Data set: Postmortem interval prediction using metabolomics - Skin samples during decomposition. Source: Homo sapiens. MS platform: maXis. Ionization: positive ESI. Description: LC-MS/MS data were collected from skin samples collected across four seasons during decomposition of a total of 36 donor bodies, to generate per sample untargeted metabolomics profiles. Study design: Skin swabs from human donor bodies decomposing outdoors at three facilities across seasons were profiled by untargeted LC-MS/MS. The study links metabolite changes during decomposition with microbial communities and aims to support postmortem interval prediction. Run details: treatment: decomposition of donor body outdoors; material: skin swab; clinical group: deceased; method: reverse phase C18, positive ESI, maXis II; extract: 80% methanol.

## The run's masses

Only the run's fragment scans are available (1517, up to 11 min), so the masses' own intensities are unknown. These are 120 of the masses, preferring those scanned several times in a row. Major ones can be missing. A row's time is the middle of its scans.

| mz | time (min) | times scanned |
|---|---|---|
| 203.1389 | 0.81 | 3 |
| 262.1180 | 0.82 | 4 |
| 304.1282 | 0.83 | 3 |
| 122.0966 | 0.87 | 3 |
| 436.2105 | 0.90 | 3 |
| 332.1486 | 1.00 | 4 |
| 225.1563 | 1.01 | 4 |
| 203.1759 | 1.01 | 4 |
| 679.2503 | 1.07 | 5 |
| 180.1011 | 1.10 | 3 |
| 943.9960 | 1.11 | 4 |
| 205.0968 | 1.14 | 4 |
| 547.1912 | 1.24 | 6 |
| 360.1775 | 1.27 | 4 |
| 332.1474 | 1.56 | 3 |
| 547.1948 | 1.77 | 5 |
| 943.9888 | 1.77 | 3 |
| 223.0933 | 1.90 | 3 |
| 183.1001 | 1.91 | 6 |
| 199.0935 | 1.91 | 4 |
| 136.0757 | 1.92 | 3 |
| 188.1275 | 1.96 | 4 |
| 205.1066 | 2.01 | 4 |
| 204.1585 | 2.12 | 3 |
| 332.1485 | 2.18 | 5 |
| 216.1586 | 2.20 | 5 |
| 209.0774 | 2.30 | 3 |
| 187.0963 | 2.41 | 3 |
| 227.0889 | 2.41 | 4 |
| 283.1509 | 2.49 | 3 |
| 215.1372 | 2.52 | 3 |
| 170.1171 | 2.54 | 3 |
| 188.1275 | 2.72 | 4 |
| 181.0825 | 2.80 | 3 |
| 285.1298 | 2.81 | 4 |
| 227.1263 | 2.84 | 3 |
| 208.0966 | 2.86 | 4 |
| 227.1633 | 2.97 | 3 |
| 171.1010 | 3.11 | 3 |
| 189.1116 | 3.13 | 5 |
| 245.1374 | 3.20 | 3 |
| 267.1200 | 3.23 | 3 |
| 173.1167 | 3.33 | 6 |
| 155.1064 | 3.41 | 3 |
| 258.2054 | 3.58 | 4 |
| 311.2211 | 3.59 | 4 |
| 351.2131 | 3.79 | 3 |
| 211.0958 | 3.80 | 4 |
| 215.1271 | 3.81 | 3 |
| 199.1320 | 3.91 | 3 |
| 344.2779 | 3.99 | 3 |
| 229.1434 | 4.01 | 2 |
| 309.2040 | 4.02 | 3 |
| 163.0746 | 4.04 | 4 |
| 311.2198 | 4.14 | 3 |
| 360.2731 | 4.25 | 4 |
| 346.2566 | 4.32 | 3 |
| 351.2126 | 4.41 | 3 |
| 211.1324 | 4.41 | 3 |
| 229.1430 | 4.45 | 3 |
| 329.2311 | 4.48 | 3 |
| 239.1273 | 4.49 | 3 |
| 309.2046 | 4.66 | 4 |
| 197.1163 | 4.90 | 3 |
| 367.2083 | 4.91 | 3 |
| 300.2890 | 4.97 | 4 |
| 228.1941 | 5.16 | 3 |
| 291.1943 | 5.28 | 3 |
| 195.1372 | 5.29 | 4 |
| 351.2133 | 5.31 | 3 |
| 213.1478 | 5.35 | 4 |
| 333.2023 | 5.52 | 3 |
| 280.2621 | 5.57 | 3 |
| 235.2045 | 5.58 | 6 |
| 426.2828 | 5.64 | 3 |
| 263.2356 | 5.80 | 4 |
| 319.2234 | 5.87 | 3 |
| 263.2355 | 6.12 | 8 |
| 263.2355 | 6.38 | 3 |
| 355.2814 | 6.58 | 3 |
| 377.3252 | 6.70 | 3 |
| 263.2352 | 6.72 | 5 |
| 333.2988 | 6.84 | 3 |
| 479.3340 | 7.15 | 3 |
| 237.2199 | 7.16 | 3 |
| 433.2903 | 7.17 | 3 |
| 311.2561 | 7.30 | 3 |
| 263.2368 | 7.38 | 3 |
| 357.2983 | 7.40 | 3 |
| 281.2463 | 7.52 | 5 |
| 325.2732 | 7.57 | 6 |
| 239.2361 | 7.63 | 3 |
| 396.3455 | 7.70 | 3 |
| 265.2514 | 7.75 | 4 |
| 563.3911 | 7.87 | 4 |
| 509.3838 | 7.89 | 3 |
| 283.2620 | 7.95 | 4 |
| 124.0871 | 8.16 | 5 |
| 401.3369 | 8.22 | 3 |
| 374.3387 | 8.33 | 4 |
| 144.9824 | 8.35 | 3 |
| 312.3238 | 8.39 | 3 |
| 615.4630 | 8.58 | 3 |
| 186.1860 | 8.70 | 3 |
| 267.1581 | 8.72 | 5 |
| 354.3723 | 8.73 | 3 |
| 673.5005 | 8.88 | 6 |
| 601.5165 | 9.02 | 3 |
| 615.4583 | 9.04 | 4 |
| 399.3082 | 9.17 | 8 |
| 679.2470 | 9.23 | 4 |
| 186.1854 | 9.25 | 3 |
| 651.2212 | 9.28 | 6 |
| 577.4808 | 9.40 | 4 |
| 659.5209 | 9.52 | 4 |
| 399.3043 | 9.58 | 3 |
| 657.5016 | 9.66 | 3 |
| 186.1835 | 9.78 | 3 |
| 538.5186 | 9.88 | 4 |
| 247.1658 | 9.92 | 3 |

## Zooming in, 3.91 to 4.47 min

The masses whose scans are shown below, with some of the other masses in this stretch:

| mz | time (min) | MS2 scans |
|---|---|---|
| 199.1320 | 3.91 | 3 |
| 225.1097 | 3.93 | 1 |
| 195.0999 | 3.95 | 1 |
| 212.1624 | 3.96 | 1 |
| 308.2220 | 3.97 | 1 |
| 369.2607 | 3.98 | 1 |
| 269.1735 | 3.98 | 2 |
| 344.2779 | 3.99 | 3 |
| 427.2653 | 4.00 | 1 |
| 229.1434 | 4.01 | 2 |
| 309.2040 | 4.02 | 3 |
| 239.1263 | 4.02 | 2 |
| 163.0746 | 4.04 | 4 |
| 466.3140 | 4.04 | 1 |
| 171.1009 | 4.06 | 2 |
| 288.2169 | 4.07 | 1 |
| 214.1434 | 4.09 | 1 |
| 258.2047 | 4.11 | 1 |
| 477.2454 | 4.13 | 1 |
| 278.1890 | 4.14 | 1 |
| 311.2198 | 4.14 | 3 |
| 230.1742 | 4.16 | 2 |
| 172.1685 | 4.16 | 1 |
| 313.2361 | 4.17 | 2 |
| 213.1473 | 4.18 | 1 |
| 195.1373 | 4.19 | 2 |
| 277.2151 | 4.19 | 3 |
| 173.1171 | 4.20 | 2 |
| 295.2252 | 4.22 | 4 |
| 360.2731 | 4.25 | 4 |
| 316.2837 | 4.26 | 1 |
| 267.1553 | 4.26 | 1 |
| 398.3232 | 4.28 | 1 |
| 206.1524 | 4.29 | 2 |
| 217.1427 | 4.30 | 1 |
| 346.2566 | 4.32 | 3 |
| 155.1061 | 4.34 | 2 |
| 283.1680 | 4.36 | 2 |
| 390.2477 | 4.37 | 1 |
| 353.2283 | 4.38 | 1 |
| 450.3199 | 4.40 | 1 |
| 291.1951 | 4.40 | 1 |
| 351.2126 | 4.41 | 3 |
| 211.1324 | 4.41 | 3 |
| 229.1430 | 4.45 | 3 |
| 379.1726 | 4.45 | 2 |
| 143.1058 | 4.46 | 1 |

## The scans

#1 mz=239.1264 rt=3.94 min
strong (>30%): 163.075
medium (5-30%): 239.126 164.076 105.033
C13H19O4+; most likely C13H18O4 as [M+H]+. No structure assigned. Confidence 1.00.
Peak assignments: 239.126: C13H19O4+ precursor | 163.075: C10H11O2+ (loss of C3H8O2) | 105.033: C7H5O+

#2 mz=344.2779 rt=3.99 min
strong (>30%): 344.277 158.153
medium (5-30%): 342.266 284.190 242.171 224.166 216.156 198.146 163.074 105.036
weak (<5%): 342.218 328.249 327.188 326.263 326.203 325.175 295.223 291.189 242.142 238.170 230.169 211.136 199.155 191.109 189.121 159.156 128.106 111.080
Ion formula probably C19H38NO4+. Confidence 0.57.
Peak assignments: 344.277: C19H38NO4+ precursor | 328.249: C18H34NO4+ (loss of CH4) | 163.074: C10H11O2+ | 158.153: C9H20NO+ | 128.106: C7H14NO+ | 111.080: C7H11O+

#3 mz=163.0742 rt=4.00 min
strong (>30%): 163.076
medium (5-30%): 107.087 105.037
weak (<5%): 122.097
The ion is C10H11O2+. A better scan would help confirm this.

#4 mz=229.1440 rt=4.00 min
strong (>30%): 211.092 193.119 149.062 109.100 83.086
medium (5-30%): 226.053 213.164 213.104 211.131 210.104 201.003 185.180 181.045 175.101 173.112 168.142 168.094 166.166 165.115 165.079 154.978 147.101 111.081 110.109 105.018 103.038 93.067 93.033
Losses from the precursor: C6H10O4 to 83.086. Low-mass fragments fit 105.018 C3H5O4+, 103.038 C4H7O3+, 83.086 C6H11+. Formula: undetermined. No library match.

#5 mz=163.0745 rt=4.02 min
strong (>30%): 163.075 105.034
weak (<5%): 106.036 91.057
The ion is C10H11O2+. Confidence 1.00.
Ranked candidates: 38% Allyl benzoate, C=CCOC(=O)c1ccccc1 as [M+H]+ | 11% Benzoylacetone, CC(=O)CC(=O)c1ccccc1 as [M+H]+ | 6% 3-hydroxypropyl benzoate, O=C(OCCCO)c1ccccc1 as [M+H-H2O]+ | 45% something else
Peak assignments: 163.075: C10H11O2+ precursor | 105.034: C7H5O+ (loss of C3H6O)

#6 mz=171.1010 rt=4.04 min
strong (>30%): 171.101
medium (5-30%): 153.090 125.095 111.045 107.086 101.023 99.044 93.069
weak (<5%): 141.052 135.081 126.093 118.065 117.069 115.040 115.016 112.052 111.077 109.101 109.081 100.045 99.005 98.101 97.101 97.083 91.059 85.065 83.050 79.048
The ion is C9H15O3+. Confidence 1.00.
Peak assignments: 171.101: C9H15O3+ precursor | 153.090: C9H13O2+ (loss of H2O) | 135.081: C9H11O+ (loss of 2 H2O) | 125.095: C8H13O+ (loss of CH2O2) | 117.069: C9H9+ (loss of 3 H2O) | 115.040: C5H7O3+ (loss of C4H8) | 111.045: C6H7O2+ (loss of C3H8O) | 109.101: C8H13+ (loss of CH2O3) | 107.086: C8H11+ (loss of CH2O2 + H2O) | 101.023: C4H5O3+ (loss of C5H10) | 99.044: C5H7O2+ (loss of C4H8O) | 97.101: C7H13+ (loss of C2H2O3) | 93.069: C7H9+ (loss of C2H6O3) | 85.065: C5H9O+ (loss of C4H6O2) | 83.050: C5H7O+ (loss of C4H8O2)

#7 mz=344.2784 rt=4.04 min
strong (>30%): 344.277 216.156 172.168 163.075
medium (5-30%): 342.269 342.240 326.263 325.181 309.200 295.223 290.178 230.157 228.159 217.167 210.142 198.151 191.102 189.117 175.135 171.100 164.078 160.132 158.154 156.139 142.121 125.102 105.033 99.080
Ion formula probably C19H38NO4+. Confidence 0.54.
Peak assignments: 344.277: C19H38NO4+ precursor | 228.159: C12H22NO3+ | 198.151: C11H20NO2+ | 175.135: C9H19O3+ | 172.168: C10H22NO+ | 171.100: C9H15O3+ | 163.075: C10H11O2+ | 160.132: C8H18NO2+ | 158.154: C9H20NO+ | 156.139: C9H18NO+ | 142.121: C8H16NO+ | 105.033: C7H5O+ | 99.080: C6H11O+

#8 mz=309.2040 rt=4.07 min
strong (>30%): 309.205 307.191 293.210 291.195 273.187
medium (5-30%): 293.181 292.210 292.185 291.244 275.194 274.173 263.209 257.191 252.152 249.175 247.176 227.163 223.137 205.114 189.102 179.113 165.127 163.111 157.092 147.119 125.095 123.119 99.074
Ion formula probably C18H29O4+.

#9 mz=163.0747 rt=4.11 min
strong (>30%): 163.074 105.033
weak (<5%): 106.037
The ion is C10H11O2+. May be an in-source fragment. Confidence 0.95.
Peak assignments: 163.074: C10H11O2+ precursor | 105.033: C7H5O+ (loss of C3H6O)

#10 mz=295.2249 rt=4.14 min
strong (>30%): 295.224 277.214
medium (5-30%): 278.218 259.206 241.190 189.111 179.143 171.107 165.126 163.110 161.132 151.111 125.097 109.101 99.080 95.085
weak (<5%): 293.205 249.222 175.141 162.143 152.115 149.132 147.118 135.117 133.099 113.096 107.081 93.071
The ion is C18H31O3+. Confidence 0.99.
Peak assignments: 295.224: C18H31O3+ precursor | 277.214: C18H29O2+ (loss of H2O) | 259.206: C18H27O+ (loss of 2 H2O) | 249.222: C17H29O+ (loss of CH2O2) | 179.143: C12H19O+ | 165.126: C11H17O+ | 163.110: C11H15O+ | 161.132: C12H17+ | 151.111: C10H15O+ | 147.118: C11H15+ | 135.117: C10H15+ | 125.097: C8H13O+ | 109.101: C8H13+ | 99.080: C6H11O+ | 95.085: C7H11+

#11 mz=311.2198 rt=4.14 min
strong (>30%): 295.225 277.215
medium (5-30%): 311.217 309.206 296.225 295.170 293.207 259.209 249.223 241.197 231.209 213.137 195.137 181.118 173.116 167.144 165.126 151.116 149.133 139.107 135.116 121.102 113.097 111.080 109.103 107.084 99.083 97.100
Ion formula probably C18H31O4+.

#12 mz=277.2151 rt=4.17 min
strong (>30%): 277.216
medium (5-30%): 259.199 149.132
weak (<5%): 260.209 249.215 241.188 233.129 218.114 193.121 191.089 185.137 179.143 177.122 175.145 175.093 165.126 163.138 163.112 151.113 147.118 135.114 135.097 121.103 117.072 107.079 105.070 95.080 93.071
Ion formula probably C18H29O2+. A better scan would help confirm this.

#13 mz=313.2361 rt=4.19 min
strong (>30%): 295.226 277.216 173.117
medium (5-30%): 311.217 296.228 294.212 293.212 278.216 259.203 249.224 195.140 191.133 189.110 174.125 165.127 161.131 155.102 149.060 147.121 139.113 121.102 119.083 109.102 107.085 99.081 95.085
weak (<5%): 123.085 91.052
The ion is C18H33O4+. Confidence 1.00.
Peak assignments: 295.226: C18H31O3+ (loss of H2O) | 277.216: C18H29O2+ (loss of 2 H2O) | 259.203: C18H27O+ (loss of 3 H2O) | 249.224: C17H29O+ (loss of CH2O2 + H2O) | 189.110: C9H17O4+ | 173.117: C9H17O3+ | 165.127: C11H17O+ | 161.131: C12H17+ | 149.060: C9H9O2+ | 139.113: C9H15O+ | 121.102: C9H13+ | 109.102: C8H13+ | 107.085: C8H11+ | 99.081: C6H11O+ | 95.085: C7H11+

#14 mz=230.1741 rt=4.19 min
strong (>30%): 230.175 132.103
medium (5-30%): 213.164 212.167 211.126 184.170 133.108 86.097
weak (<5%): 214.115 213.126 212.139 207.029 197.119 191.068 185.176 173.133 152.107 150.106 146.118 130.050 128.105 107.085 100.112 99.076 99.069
C12H24NO3+; most likely C12H23NO3 as [M+H]+. No structure assigned. Confidence 0.95. Class: Carboxylic acids and derivatives.
Peak assignments: 230.175: C12H24NO3+ precursor | 184.170: C11H22NO+ (loss of CH2O2) | 132.103: C6H14NO2+ (loss of C6H10O) | 100.112: C6H14N+ | 86.097: C5H12N+

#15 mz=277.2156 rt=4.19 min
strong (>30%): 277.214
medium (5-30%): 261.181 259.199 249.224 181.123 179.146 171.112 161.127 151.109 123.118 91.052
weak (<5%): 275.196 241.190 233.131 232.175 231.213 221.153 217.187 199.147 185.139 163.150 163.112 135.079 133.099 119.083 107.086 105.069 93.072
Ion formula probably C18H29O2+.

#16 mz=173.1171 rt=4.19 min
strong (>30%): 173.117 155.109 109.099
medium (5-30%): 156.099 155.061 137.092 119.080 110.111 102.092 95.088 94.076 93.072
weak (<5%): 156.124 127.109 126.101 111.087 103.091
C9H17O3+; most likely C9H16O3 as [M+H]+. No structure assigned. A better scan would help confirm this. Confidence 0.82.
Ranked candidates for C9H16O3 [M+H]+: 23% Hexacyclonate, O=C(O)CC1(CO)CCCCC1 | 4% 5-hydroxy-2,4-dimethylcyclohexane-1-carboxylic acid, CC1CC(C)C(C(=O)O)CC1O | 73% something else
Peak assignments: 173.117: C9H17O3+ precursor | 109.099: C8H13+ (loss of CH2O2 + H2O) | 93.072: C7H9+

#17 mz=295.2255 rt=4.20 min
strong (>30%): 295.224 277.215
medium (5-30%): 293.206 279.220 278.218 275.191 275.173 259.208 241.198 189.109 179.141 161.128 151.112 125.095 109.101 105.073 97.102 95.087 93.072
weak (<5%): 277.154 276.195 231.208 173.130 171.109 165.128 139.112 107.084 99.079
C18H31O3+; most likely C18H30O3 as [M+H]+. No structure assigned. Confidence 0.78.
Peak assignments: 295.224: C18H31O3+ precursor | 277.215: C18H29O2+ (loss of H2O) | 259.208: C18H27O+ (loss of 2 H2O) | 241.198: C18H25+ (loss of 3 H2O) | 165.128: C11H17O+ | 151.112: C10H15O+ | 125.095: C8H13O+ | 109.101: C8H13+ | 107.084: C8H11+ | 99.079: C6H11O+ | 97.102: C7H13+ | 95.087: C7H11+

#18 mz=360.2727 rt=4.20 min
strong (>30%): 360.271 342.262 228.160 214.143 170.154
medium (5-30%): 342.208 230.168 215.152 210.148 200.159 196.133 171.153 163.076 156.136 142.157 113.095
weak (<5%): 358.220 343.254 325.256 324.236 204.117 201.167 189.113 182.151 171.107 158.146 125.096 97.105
Ion formula probably C19H38NO5+. Confidence 0.63.
Peak assignments: 360.271: C19H38NO5+ precursor | 342.262: C19H36NO4+ (loss of H2O) | 228.160: C12H22NO3+ | 214.143: C11H20NO3+ | 196.133: C11H18NO2+ | 189.113: C9H17O4+ | 170.154: C10H20NO+ | 163.076: C10H11O2+ | 125.096: C8H13O+ | 113.095: C7H13O+

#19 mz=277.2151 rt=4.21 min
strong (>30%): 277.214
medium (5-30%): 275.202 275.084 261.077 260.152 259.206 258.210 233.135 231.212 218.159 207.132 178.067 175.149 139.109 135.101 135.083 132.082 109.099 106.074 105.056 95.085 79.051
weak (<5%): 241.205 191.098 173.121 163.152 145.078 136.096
The ion is C18H29O2+.

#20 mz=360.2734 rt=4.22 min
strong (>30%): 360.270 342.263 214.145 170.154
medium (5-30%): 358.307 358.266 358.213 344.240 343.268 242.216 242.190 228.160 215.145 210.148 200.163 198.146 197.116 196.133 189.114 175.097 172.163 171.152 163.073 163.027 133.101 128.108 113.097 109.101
Ion formula probably C19H38NO5+. Confidence 0.88.
Peak assignments: 344.240: C18H34NO5+ (loss of CH4) | 342.263: C19H36NO4+ (loss of H2O) | 242.190: C17H24N+ | 228.160: C12H22NO3+ | 214.145: C11H20NO3+ | 200.163: C11H22NO2+ | 197.116: C11H17O3+ | 196.133: C11H18NO2+ | 175.097: C8H15O4+ | 170.154: C10H20NO+ | 133.101: C10H13+ | 128.108: C7H14NO+ | 113.097: C7H13O+ | 109.101: C8H13+

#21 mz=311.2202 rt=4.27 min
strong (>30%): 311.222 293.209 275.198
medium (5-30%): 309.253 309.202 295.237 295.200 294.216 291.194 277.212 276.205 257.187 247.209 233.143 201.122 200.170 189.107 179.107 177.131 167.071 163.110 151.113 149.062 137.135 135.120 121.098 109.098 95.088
C18H31O4+; most likely C18H30O4 as [M+H]+. No structure assigned.

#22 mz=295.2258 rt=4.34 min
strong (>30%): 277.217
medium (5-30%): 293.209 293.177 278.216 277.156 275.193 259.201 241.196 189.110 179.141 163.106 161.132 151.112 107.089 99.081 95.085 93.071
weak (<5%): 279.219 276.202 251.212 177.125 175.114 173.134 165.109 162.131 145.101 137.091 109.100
C18H31O3+; most likely C18H30O3 as [M+H]+. No structure assigned. Confidence 0.95.
Peak assignments: 277.217: C18H29O2+ (loss of H2O) | 241.196: C18H25+ (loss of 3 H2O) | 161.132: C12H17+ | 151.112: C10H15O+ | 99.081: C6H11O+ | 95.085: C7H11+ | 93.071: C7H9+

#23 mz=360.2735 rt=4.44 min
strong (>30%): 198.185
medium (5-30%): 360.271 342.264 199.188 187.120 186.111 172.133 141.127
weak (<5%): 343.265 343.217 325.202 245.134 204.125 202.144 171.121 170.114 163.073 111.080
Ion formula probably C19H38NO5+. Confidence 0.57.
Peak assignments: 360.271: C19H38NO5+ precursor | 342.264: C19H36NO4+ (loss of H2O) | 198.185: C12H24NO+ | 186.111: C9H16NO3+ | 172.133: C9H18NO2+ | 141.127: C9H17O+

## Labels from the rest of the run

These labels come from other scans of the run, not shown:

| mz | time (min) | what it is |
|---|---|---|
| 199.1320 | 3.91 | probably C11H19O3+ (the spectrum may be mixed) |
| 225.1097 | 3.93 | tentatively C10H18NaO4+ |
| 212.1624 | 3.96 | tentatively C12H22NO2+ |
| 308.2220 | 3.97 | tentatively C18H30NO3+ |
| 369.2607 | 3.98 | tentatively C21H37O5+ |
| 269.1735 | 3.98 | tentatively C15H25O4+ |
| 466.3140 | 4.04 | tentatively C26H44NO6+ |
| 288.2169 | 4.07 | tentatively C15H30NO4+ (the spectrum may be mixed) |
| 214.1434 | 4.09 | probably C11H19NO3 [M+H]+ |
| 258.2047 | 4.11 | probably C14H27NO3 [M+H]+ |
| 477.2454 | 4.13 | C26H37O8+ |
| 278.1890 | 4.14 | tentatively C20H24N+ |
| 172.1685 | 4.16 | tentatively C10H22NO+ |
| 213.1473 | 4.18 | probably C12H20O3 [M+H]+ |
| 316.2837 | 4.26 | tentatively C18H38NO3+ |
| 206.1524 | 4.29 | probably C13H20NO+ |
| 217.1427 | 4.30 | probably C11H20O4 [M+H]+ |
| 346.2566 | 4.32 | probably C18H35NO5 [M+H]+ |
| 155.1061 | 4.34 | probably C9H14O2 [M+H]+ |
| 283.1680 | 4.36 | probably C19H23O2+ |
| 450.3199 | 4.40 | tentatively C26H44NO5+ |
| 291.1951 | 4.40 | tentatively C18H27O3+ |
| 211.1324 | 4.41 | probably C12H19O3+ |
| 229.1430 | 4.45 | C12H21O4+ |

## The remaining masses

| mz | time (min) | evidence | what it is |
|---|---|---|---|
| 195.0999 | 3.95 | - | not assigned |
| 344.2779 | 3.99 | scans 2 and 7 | tentatively C19H38NO4+ |
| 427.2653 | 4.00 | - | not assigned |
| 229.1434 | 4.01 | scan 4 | not assigned |
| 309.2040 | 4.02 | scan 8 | tentatively C18H29O4+ |
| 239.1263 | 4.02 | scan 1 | probably C13H18O4 [M+H]+ |
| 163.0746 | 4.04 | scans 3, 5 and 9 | probably C10H11O2+ |
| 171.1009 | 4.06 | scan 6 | C9H15O3+ |
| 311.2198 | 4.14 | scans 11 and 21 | probably C18H30O4 [M+H]+ |
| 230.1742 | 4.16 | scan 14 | probably C12H23NO3 [M+H]+ |
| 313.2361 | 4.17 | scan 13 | C18H33O4+ |
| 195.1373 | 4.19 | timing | probably [M+H-H2O]+ of the molecule that gives 213.1473 (C12H20O3) |
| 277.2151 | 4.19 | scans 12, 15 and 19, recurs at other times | tentatively C18H29O2+ (perhaps background, or a peak's tail) |
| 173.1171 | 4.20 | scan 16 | probably C9H16O3 [M+H]+ |
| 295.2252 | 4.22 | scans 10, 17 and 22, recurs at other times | probably C18H30O3 [M+H]+ (perhaps background, or a peak's tail) |
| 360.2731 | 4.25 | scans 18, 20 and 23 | tentatively C19H38NO5+ |
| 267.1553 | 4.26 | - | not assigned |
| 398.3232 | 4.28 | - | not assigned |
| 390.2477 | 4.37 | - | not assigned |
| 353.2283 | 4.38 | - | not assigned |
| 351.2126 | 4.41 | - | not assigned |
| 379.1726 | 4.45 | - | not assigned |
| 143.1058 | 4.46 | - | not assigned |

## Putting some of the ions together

- At 4.18 min, 2 masses probably come from one molecule, C12H20O3: 213.1473 [M+H]+ and 195.1373 [M+H-H2O]+.